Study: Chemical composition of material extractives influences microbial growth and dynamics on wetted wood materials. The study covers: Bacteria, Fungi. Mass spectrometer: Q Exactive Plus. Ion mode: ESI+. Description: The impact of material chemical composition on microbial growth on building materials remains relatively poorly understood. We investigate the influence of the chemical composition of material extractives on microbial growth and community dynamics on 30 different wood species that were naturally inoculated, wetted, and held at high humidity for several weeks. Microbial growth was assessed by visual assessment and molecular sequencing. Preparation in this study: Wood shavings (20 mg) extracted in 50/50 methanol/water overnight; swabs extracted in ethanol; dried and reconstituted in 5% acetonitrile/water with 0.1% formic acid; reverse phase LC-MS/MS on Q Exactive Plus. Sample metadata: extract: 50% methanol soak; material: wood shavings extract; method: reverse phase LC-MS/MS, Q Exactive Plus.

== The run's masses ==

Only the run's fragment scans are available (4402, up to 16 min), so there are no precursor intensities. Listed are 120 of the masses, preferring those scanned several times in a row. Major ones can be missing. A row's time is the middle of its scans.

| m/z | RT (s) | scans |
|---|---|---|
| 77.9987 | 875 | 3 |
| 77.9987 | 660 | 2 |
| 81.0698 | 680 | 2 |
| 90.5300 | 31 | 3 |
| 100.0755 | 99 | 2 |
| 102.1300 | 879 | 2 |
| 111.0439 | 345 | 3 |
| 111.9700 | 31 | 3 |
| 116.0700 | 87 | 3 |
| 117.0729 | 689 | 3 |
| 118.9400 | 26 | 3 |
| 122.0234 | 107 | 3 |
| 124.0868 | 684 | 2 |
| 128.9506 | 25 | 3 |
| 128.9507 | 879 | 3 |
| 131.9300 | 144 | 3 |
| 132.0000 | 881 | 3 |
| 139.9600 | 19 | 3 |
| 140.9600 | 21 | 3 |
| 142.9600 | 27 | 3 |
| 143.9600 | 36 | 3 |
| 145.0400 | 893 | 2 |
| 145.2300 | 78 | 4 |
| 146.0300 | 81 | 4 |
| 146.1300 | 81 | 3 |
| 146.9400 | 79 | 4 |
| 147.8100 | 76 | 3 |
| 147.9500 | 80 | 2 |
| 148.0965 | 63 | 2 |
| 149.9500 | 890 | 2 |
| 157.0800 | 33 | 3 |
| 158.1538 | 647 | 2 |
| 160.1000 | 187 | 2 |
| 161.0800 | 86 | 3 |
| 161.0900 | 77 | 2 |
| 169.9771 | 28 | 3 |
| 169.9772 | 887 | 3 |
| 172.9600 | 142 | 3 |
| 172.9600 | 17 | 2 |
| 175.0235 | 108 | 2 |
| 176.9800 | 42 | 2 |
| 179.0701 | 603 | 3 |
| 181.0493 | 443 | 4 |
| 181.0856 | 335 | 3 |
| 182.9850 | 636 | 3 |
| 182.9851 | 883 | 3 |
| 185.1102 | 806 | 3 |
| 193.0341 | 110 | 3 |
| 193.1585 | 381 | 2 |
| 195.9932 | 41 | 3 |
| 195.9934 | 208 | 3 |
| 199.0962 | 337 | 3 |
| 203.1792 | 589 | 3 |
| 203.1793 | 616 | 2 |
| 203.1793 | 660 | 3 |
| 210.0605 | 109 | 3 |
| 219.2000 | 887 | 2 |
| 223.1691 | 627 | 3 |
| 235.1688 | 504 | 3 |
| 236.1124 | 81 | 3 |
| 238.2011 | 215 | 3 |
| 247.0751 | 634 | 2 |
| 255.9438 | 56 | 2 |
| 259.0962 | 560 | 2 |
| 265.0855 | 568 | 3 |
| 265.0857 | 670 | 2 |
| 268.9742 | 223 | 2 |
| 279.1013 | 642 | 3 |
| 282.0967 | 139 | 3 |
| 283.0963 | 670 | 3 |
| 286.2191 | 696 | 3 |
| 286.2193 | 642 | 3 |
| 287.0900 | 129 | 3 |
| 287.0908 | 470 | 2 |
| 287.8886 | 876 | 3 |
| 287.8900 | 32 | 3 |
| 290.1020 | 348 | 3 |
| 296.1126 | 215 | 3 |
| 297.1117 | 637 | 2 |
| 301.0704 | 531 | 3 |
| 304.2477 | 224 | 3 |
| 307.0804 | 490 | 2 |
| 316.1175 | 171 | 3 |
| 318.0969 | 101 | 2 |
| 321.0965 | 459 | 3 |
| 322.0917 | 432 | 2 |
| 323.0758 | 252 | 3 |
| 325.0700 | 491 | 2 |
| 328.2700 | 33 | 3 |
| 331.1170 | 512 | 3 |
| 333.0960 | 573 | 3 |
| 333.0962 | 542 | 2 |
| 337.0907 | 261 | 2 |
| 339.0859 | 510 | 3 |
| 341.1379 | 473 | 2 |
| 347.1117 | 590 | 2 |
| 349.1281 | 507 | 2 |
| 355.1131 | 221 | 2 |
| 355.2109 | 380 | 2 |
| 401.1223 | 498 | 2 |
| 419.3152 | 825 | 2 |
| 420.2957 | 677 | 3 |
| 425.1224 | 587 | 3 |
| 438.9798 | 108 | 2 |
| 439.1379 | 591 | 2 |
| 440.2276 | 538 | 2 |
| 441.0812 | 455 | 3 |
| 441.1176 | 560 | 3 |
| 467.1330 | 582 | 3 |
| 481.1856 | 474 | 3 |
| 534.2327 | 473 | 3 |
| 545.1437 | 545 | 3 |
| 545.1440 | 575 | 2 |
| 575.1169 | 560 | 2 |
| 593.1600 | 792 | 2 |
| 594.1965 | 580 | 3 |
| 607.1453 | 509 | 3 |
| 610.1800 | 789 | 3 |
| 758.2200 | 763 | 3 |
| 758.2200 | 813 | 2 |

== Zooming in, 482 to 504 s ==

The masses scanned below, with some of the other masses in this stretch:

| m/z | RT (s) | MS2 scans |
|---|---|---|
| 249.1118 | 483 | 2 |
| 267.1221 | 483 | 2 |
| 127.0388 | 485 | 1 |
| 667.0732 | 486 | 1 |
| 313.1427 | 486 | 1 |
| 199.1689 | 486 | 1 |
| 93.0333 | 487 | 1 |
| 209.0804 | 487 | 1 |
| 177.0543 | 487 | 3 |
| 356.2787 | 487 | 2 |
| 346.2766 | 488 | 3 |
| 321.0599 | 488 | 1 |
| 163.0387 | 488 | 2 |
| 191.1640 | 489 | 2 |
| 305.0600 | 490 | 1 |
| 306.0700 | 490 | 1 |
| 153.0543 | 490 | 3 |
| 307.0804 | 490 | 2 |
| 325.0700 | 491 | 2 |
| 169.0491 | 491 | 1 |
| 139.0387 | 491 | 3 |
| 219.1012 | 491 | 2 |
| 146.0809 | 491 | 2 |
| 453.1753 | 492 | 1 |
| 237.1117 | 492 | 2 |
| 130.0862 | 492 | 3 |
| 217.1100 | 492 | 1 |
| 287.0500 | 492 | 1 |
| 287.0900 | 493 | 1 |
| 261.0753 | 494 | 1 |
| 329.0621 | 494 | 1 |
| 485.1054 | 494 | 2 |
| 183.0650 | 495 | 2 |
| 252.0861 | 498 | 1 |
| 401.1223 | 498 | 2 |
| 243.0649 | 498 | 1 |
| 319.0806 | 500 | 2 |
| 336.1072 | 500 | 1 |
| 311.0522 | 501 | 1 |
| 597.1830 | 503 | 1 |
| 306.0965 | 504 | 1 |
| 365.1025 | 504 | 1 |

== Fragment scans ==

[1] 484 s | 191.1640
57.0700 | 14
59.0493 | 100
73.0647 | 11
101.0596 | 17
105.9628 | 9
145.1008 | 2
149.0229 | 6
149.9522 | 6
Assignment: Likely formula C10H22O3 ([M+H]+, ion C10H23O3+). Likely class: Organooxygen compounds.
Assigned peaks:
101.0596 C5H9O2+
73.0647 C4H9O+
59.0493 C3H7O+
57.0700 C4H9+
Candidates for C10H22O3 [M+H]+, with the chance of each:
1-(1-butoxypropan-2-yloxy)propan-2-ol, CCCCOCC(C)OCC(C)O (17%)
3-(3-butoxypropoxy)propan-1-ol, CCCCOCCCOCCCO (in silico) (3%)
other (80%)

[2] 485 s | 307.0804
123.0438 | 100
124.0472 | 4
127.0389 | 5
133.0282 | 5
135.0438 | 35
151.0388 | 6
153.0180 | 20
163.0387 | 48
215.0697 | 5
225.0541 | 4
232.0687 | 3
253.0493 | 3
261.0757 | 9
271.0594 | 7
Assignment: The ion is C15H15O7+.
Assigned peaks:
271.0594 C15H11O5+ (2 H2O lost)
261.0757 C14H13O5+ (CH2O2 lost)
225.0541 C14H9O3+
215.0697 C13H11O3+ (C2H4O4 lost)
163.0387 C9H7O3+
153.0180 C7H5O4+
151.0388 C8H7O3+
135.0438 C8H7O2+
133.0282 C8H5O2+
127.0389 C6H7O3+
123.0438 C7H7O2+

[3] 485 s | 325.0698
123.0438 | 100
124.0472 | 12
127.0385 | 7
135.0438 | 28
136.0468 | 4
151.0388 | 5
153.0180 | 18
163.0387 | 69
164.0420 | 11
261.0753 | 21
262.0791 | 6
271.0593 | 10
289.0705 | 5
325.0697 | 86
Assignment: The ion at 163.0387 would be the monomer if this is a proton-bound dimer. Formula candidates: C18H13O6+, score 0.73; C10H17N2O8S+, score 0.25. Assuming C18H13O6+: peaks explained: 271.0593 C15H11O5+, 163.0387 C9H7O3+, 153.0180 C7H5O4+, 151.0388 C8H7O3+, 135.0438 C8H7O2+, 127.0385 C6H7O3+, 123.0438 C7H7O2+.

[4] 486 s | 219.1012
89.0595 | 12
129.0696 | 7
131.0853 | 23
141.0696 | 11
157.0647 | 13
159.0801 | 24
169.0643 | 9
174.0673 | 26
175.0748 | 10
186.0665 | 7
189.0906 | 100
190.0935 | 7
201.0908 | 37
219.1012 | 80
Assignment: The ion is C13H15O3+.
Assigned peaks:
219.1012 C13H15O3+ (precursor)
201.0908 C13H13O2+ (H2O lost)
189.0906 C12H13O2+ (CH2O lost)
175.0748 C11H11O2+ (C2H4O lost)
174.0673 C11H10O2+•
169.0643 C12H9O+
159.0801 C11H11O+ (C2H4O2 lost)
157.0647 C11H9O+ (C2H6O2 lost)
141.0696 C11H9+ (C2H6O3 lost)
131.0853 C10H11+ (C3H4O3 lost)
129.0696 C10H9+ (C3H6O3 lost)

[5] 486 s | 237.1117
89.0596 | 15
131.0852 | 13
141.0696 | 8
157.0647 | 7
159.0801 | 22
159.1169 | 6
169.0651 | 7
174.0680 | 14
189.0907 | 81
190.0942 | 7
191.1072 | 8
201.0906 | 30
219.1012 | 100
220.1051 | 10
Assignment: Likely formula C13H16O4 ([M+H]+, ion C13H17O4+).
Assigned peaks:
219.1012 C13H15O3+ (H2O lost)
201.0906 C13H13O2+ (2 H2O lost)
191.1072 C12H15O2+ (CH2O2 lost)
189.0907 C12H13O2+ (CH4O2 lost)
174.0680 C11H10O2+•
169.0651 C12H9O+
159.1169 C12H15+ (CH2O4 lost)
159.0801 C11H11O+ (C2H6O3 lost)
157.0647 C11H9O+
141.0696 C11H9+
131.0852 C10H11+
89.0596 C4H9O2+
Candidates for C13H16O4 [M+H]+, with the chance of each:
COc1cc(C2OCC3COCC32)ccc1O (34%)
COc1cc(C23COCC2COC3)ccc1O (14%)
other (52%)

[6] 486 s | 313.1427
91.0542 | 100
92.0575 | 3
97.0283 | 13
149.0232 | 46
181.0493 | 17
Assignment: Benzyl butyl phthalate, CCCCOC(=O)c1ccccc1C(=O)OCc1ccccc1 or a close isomer (C19H20O4, [M+H]+). Likely class: Benzene and substituted derivatives.
Assigned peaks:
181.0493 C9H9O4+
149.0232 C8H5O3+
97.0283 C5H5O2+
91.0542 C7H7+
Candidates for C19H20O4 [M+H]+, with the chance of each:
Benzyl butyl phthalate, CCCCOC(=O)c1ccccc1C(=O)OCc1ccccc1 (47%)
other (53%)

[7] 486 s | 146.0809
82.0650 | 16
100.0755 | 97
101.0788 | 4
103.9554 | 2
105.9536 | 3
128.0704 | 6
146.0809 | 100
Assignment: Likely formula C6H11NO3 ([M+H]+, ion C6H12NO3+).
Assigned peaks:
146.0809 C6H12NO3+ (precursor)
128.0704 C6H10NO2+ (H2O lost)
100.0755 C5H10NO+ (CH2O2 lost)
82.0650 C5H8N+ (CH2O2 + H2O lost)
Candidates for C6H11NO3 [M+H]+, with the chance of each:
CN1CC(O)CC1C(=O)O (16%)
O=C(O)C1CCC(O)CN1 (9%)
other (75%)

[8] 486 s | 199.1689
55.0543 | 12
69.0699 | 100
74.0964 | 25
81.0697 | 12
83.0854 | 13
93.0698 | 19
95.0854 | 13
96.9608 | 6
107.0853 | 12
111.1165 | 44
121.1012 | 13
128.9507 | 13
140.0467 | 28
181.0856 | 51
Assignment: Likely formula C12H22O2 ([M+H]+, ion C12H23O2+).
Assigned peaks:
121.1012 C9H13+
111.1165 C8H15+ (C4H8O2 lost)
107.0853 C8H11+
95.0854 C7H11+
93.0698 C7H9+
83.0854 C6H11+
81.0697 C6H9+
69.0699 C5H9+
55.0543 C4H7+

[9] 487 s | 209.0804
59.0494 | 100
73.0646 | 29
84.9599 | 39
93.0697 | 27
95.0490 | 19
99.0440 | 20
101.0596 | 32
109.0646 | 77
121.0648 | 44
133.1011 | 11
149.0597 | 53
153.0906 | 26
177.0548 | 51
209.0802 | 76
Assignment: The ion is C11H13O4+.
Assigned peaks:
209.0802 C11H13O4+ (precursor)
177.0548 C10H9O3+ (CH4O lost)
153.0906 C9H13O2+ (C2O2 lost)
149.0597 C9H9O2+ (C2H4O2 lost)
121.0648 C8H9O+ (C3H4O3 lost)
109.0646 C7H9O+
101.0596 C5H9O2+
99.0440 C5H7O2+
95.0490 C6H7O+
93.0697 C7H9+
73.0646 C4H9O+
59.0494 C3H7O+

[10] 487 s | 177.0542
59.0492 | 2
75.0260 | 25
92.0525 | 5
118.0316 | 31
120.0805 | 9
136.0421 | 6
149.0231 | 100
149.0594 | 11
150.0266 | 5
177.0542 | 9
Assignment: Likely Monoethyl phthalate, CCOC(=O)c1ccccc1C(=O)O or a close isomer (C10H10O4, [M+H-H2O]+).
Assigned peaks:
177.0542 C10H9O3+ (precursor)
149.0594 C9H9O2+ (CO lost)
149.0231 C8H5O3+ (C2H4 lost)
Candidates for C10H10O4 [M+H-H2O]+, with the chance of each:
Monoethyl phthalate, CCOC(=O)c1ccccc1C(=O)O (31%)
other (69%)

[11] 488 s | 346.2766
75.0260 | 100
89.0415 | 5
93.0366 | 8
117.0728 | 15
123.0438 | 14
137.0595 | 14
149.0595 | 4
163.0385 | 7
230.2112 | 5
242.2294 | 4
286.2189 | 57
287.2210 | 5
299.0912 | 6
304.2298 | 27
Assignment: Losses from the precursor: C3H6 to 304.2298. Small ions: 123.0438 C7H7O2+. Formula candidates: C19H40NO2S+, score 0.12.

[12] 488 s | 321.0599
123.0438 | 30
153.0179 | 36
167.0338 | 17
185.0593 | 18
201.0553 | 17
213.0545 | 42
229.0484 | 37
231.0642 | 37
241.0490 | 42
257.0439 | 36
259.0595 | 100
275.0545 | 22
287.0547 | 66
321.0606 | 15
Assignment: Likely formula C15H12O8 ([M+H]+, ion C15H13O8+).
Assigned peaks:
321.0606 C15H13O8+ (precursor)
275.0545 C14H11O6+ (CH2O2 lost)
259.0595 C14H11O5+ (CH2O3 lost)
257.0439 C14H9O5+ (CH2O2 + H2O lost)
241.0490 C14H9O4+ (CH4O4 lost)
231.0642 C13H11O4+ (C2H2O4 lost)
229.0484 C13H9O4+ (C2H4O4 lost)
213.0545 C13H9O3+
201.0553 C12H9O3+
185.0593 C12H9O2+
167.0338 C8H7O4+
153.0179 C7H5O4+
123.0438 C7H7O2+

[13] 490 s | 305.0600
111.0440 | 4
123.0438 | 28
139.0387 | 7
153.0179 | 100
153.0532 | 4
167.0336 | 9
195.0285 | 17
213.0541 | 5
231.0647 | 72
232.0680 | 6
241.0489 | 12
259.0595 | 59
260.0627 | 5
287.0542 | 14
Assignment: Small ions: 139.0387 C7H7O3+, 123.0438 C7H7O2+.

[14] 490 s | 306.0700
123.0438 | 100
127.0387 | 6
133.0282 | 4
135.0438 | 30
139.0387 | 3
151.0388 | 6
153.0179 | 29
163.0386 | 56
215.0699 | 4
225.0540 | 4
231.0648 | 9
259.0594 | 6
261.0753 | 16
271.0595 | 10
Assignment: Small ions: 127.0387 C6H7O3+, 123.0438 C7H7O2+.

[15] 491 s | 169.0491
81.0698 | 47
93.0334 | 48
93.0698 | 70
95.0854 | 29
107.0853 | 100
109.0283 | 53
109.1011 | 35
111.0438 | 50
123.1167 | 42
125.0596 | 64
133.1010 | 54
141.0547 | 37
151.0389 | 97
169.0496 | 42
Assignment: Likely formula C8H8O4 ([M+H]+, ion C8H9O4+).
Assigned peaks:
169.0496 C8H9O4+ (precursor)
151.0389 C8H7O3+ (H2O lost)
141.0547 C7H9O3+ (CO lost)
125.0596 C7H9O2+ (CO2 lost)
111.0438 C6H7O2+ (C2H2O2 lost)
109.0283 C6H5O2+ (C2H4O2 lost)
93.0334 C6H5O+ (C2H4O3 lost)
81.0698 C6H9+ (C2O4 lost)

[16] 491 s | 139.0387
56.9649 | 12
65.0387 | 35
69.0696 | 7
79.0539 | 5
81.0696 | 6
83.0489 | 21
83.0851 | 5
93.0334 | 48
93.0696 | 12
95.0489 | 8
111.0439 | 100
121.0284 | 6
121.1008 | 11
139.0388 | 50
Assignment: Tentatively 3,4-Dihydroxybenzaldehyde, O=Cc1ccc(O)c(O)c1 (C7H6O3, [M+H]+).
Assigned peaks:
139.0388 C7H7O3+ (precursor)
121.0284 C7H5O2+ (H2O lost)
111.0439 C6H7O2+ (CO lost)
95.0489 C6H7O+ (CO2 lost)
93.0334 C6H5O+ (CH2O2 lost)
83.0489 C5H7O+ (C2O2 lost)
65.0387 C5H5+ (C2H2O3 lost)
Candidates for C7H6O3 [M+H]+, with the chance of each:
3,4-Dihydroxybenzaldehyde, O=Cc1ccc(O)c(O)c1 (60%)
2,3-Dihydroxybenzaldehyde, O=Cc1cccc(O)c1O (6%)
2,5-Dihydroxybenzaldehyde, O=Cc1cc(O)ccc1O (4%)
other (30%)

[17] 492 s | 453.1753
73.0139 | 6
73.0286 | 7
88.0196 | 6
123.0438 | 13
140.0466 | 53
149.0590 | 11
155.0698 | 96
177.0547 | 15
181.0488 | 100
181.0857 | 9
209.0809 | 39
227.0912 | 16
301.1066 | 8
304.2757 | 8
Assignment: The ion is C22H29O10+. Likely class: Organooxygen compounds.
Assigned peaks:
301.1066 C17H17O5+
227.0912 C11H15O5+
209.0809 C11H13O4+
181.0857 C10H13O3+
181.0488 C9H9O4+
177.0547 C10H9O3+
155.0698 C8H11O3+
149.0590 C9H9O2+
140.0466 C7H8O3+•
123.0438 C7H7O2+
73.0286 C3H5O2+

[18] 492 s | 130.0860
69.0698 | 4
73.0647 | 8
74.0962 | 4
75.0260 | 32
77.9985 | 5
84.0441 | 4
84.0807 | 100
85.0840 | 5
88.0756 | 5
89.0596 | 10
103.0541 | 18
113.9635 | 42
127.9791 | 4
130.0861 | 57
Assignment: Likely formula C6H11NO2 ([M+H]+, ion C6H12NO2+).
Assigned peaks:
130.0861 C6H12NO2+ (precursor)
89.0596 C4H9O2+ (C2H3N lost)
88.0756 C4H10NO+ (C2H2O lost)
84.0807 C5H10N+ (CH2O2 lost)
84.0441 C4H6NO+ (C2H6O lost)
73.0647 C4H9O+ (C2H3NO lost)
69.0698 C5H9+ (CH3NO2 lost)
Candidates for C6H11NO2 [M+H]+, with the chance of each:
Pipecolic acid, O=C(O)C1CCCCN1 (11%)
cycloleucine, NC1(C(=O)O)CCCC1 (4%)
other (85%)

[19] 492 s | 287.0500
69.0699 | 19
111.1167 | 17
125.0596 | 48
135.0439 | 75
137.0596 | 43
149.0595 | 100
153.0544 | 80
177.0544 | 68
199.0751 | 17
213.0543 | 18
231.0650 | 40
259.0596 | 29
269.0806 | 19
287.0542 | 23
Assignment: Small ions: 69.0699 C5H9+. Formula candidates: C13H16ClO3S+, score 0.13.

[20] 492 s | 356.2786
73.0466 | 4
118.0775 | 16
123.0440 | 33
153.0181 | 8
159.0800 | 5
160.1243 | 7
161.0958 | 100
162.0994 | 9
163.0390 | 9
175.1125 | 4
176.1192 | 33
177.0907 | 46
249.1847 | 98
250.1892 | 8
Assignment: Tentatively 1,4-bis(2-tert-butylperoxypropan-2-yl)benzene, CC(C)(C)OOC(C)(C)c1ccc(C(C)(C)OOC(C)(C)C)cc1 (C20H34O4, [M+NH4]+).
Assigned peaks:
177.0907 C11H13O2+
176.1192 C12H16O+•
175.1125 C12H15O+
161.0958 C11H13O+
159.0800 C11H11O+
123.0440 C7H7O2+
118.0775 C9H10+•
Candidates for C20H34O4 [M+NH4]+, with the chance of each:
1,4-bis(2-tert-butylperoxypropan-2-yl)benzene, CC(C)(C)OOC(C)(C)c1ccc(C(C)(C)OOC(C)(C)C)cc1 (55%)
other (45%)

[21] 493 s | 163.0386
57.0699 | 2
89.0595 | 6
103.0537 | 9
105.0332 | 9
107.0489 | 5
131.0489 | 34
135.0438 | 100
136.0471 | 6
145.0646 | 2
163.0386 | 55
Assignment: The ion is C9H7O3+.
Assigned peaks:
163.0386 C9H7O3+ (precursor)
135.0438 C8H7O2+ (CO lost)
107.0489 C7H7O+ (C2O2 lost)
105.0332 C7H5O+ (C2H2O2 lost)

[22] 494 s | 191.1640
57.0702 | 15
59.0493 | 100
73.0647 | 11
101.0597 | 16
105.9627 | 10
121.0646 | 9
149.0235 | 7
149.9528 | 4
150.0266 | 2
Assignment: Likely formula C10H22O3 ([M+H]+, ion C10H23O3+). Likely class: Organooxygen compounds.
Assigned peaks:
101.0597 C5H9O2+
73.0647 C4H9O+
59.0493 C3H7O+
57.0702 C4H9+
Candidates for C10H22O3 [M+H]+, with the chance of each:
1-(1-butoxypropan-2-yloxy)propan-2-ol, CCCCOCC(C)OCC(C)O (17%)
3-(3-butoxypropoxy)propan-1-ol, CCCCOCCCOCCCO (in silico) (3%)
other (80%)

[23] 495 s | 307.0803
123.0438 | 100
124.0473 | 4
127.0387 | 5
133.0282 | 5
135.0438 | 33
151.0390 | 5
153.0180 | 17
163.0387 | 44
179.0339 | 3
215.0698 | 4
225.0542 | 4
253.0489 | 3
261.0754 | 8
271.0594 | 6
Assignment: Likely formula C15H14O7 ([M+H]+, ion C15H15O7+).
Assigned peaks:
271.0594 C15H11O5+ (2 H2O lost)
261.0754 C14H13O5+ (CH2O2 lost)
163.0387 C9H7O3+
153.0180 C7H5O4+
151.0390 C8H7O3+
135.0438 C8H7O2+
133.0282 C8H5O2+
127.0387 C6H7O3+
123.0438 C7H7O2+

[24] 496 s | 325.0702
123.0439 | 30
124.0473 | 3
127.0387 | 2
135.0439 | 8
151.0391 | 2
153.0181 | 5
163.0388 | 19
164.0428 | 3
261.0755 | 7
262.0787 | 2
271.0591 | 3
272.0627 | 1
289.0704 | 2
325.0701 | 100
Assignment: Ion C18H13O6+; neutral C18H12O6, RDBE 13; structure open.
Assigned peaks:
325.0701 C18H13O6+ (precursor)
271.0591 C15H11O5+ (C3H2O lost)
163.0388 C9H7O3+
153.0181 C7H5O4+
151.0391 C8H7O3+
135.0439 C8H7O2+
127.0387 C6H7O3+
123.0439 C7H7O2+

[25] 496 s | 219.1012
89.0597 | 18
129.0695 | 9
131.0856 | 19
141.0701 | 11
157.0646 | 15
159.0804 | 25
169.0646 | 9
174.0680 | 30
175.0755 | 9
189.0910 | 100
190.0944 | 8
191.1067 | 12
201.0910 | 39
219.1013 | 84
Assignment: Elutes with scan 5, and together they fit one molecule, C13H16O4, as [M+H]+ there and [M+H-H2O]+ here. So this ion is probably C13H15O3+.
Assigned peaks:
219.1013 C13H15O3+ (precursor)
201.0910 C13H13O2+ (H2O lost)
191.1067 C12H15O2+ (CO lost)
189.0910 C12H13O2+ (CH2O lost)
175.0755 C11H11O2+ (C2H4O lost)
174.0680 C11H10O2+•
169.0646 C12H9O+
159.0804 C11H11O+ (C2H4O2 lost)
157.0646 C11H9O+ (C2H6O2 lost)
141.0701 C11H9+ (C2H6O3 lost)
131.0856 C10H11+ (C3H4O3 lost)
129.0695 C10H9+ (C3H6O3 lost)

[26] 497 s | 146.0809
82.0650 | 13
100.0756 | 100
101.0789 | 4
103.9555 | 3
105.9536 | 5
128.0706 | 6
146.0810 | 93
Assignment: Likely formula C6H11NO3 ([M+H]+, ion C6H12NO3+). Likely class: Carboxylic acids and derivatives.
Assigned peaks:
146.0810 C6H12NO3+ (precursor)
128.0706 C6H10NO2+ (H2O lost)
100.0756 C5H10NO+ (CH2O2 lost)
82.0650 C5H8N+ (CH2O2 + H2O lost)
Candidates for C6H11NO3 [M+H]+, with the chance of each:
CN1CC(O)CC1C(=O)O (16%)
O=C(O)C1CCC(O)CN1 (9%)
other (75%)

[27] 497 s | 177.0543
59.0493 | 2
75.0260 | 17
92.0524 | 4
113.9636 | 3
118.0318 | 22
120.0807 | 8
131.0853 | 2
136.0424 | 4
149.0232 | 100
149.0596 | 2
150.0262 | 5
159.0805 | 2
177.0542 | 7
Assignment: Likely Monoethyl phthalate, CCOC(=O)c1ccccc1C(=O)O or a close isomer (C10H10O4, [M+H-H2O]+).
Assigned peaks:
177.0542 C10H9O3+ (precursor)
149.0232 C8H5O3+ (C2H4 lost)
Candidates for C10H10O4 [M+H-H2O]+, with the chance of each:
Monoethyl phthalate, CCOC(=O)c1ccccc1C(=O)O (31%)
other (69%)

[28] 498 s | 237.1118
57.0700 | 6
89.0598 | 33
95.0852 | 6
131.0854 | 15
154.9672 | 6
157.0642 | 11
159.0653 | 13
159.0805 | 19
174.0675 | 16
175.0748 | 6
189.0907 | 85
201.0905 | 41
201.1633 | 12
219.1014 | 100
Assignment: Likely formula C13H16O4 ([M+H]+, ion C13H17O4+).
Assigned peaks:
219.1014 C13H15O3+ (H2O lost)
201.0905 C13H13O2+ (2 H2O lost)
189.0907 C12H13O2+ (CH4O2 lost)
175.0748 C11H11O2+ (C2H6O2 lost)
174.0675 C11H10O2+•
159.0805 C11H11O+ (C2H6O3 lost)
159.0653 C7H11O4+ (C6H6 lost)
157.0642 C11H9O+
131.0854 C10H11+
95.0852 C7H11+
89.0598 C4H9O2+
57.0700 C4H9+
Candidates for C13H16O4 [M+H]+, with the chance of each:
COc1cc(C2OCC3COCC32)ccc1O (34%)
COc1cc(C23COCC2COC3)ccc1O (14%)
other (52%)

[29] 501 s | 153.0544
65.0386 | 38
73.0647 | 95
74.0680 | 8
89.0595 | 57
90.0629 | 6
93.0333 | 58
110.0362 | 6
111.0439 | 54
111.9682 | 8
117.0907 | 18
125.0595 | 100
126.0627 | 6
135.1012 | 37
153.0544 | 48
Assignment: The ion is C8H9O3+. May be an in-source fragment.
Assigned peaks:
153.0544 C8H9O3+ (precursor)
125.0595 C7H9O2+ (CO lost)
111.0439 C6H7O2+ (C2H2O lost)
93.0333 C6H5O+ (C2H4O2 lost)
65.0386 C5H5+ (C3H4O3 lost)

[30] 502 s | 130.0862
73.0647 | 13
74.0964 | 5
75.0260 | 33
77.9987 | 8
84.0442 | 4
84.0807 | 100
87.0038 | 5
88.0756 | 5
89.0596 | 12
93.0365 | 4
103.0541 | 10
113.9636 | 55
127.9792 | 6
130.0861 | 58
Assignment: Likely formula C6H11NO2 ([M+H]+, ion C6H12NO2+).
Assigned peaks:
130.0861 C6H12NO2+ (precursor)
89.0596 C4H9O2+ (C2H3N lost)
88.0756 C4H10NO+ (C2H2O lost)
84.0807 C5H10N+ (CH2O2 lost)
74.0964 C4H12N+ (C2O2 lost)
73.0647 C4H9O+ (C2H3NO lost)
Candidates for C6H11NO2 [M+H]+, with the chance of each:
Pipecolic acid, O=C(O)C1CCCCN1 (11%)
cycloleucine, NC1(C(=O)O)CCCC1 (4%)
other (85%)

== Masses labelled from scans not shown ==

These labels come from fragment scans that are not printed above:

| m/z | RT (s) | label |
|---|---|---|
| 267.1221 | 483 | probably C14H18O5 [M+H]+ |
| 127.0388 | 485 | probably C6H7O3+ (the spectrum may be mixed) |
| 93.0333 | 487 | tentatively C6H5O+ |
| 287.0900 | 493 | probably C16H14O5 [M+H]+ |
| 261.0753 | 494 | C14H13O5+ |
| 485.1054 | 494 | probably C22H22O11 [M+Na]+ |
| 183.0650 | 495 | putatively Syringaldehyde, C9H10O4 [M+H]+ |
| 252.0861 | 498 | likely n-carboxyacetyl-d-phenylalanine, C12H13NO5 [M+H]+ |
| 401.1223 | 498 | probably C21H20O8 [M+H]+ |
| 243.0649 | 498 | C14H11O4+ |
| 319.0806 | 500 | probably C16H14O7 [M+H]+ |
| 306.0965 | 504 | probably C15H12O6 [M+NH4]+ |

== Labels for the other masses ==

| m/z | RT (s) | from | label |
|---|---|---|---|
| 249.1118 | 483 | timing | probably [M+H-H2O]+ of the molecule that gives 267.1221 (C14H18O5) |
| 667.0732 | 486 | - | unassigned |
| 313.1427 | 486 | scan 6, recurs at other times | Benzyl butyl phthalate or an isomer, C19H20O4 [M+H]+, usually a lab contaminant (perhaps background, or a peak's tail) |
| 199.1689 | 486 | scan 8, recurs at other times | probably C12H22O2 [M+H]+ (perhaps background, or a peak's tail) |
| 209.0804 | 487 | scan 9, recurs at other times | C11H13O4+ (perhaps background, or a peak's tail) |
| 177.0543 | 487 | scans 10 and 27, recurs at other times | likely Monoethyl phthalate or an isomer, C10H10O4 [M+H-H2O]+, usually a lab contaminant (perhaps background, or a peak's tail) |
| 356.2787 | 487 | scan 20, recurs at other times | tentatively 1,4-bis(2-tert-butylperoxypropan-2-yl)benzene, C20H34O4 [M+NH4]+, usually a lab contaminant (perhaps background, or a peak's tail) |
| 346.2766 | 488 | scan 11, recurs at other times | unassigned (perhaps background, or a peak's tail) |
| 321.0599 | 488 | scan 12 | probably C15H12O8 [M+H]+ |
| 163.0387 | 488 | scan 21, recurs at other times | C9H7O3+ (perhaps background, or a peak's tail) |
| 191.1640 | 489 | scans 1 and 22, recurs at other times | probably C10H22O3 [M+H]+ (perhaps background, or a peak's tail) |
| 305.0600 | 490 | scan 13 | unassigned |
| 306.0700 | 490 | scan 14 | unassigned |
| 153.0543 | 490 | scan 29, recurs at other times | C8H9O3+ (perhaps background, or a peak's tail) |
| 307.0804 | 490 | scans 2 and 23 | probably C15H14O7 [M+H]+ |
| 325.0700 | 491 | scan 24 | C18H13O6+ |
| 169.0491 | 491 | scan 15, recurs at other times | probably C8H8O4 [M+H]+ (perhaps background, or a peak's tail) |
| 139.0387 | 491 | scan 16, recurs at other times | tentatively 3,4-Dihydroxybenzaldehyde, C7H6O3 [M+H]+ (perhaps background, or a peak's tail) |
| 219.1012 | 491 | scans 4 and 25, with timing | probably [M+H-H2O]+ of the molecule that gives 237.1117 (C13H16O4) |
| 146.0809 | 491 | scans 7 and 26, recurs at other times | probably C6H11NO3 [M+H]+ (perhaps background, or a peak's tail) |
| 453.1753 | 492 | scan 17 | C22H29O10+ |
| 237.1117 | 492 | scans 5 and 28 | probably C13H16O4 [M+H]+ |
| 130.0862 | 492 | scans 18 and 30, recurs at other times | probably C6H11NO2 [M+H]+ (perhaps background, or a peak's tail) |
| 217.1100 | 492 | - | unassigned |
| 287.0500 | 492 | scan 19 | unassigned |
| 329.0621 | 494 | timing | probably [M+Na]+ of the molecule that gives 307.0804 (C15H14O7) |
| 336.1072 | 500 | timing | probably [M+NH4]+ of the molecule that gives 319.0806 (C16H14O7) |
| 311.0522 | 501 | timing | probably [M+Na]+ of the molecule that gives 306.0965 (C15H12O6) |
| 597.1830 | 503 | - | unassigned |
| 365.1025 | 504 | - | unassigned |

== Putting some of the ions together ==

- At 483 s, 2 masses probably come from one molecule, C14H18O5: 267.1221 [M+H]+ and 249.1118 [M+H-H2O]+.
- At 490 s, 2 masses probably come from one molecule, C15H14O7: 307.0804 [M+H]+ and 329.0621 [M+Na]+.
- At 492 s, 2 masses probably come from one molecule, C13H16O4: 237.1117 [M+H]+ and 219.1012 [M+H-H2O]+.
- At 500 s, 2 masses probably come from one molecule, C16H14O7: 319.0806 [M+H]+ and 336.1072 [M+NH4]+.
- At 504 s, 2 masses probably come from one molecule, C15H12O6: 306.0965 [M+NH4]+ and 311.0522 [M+Na]+.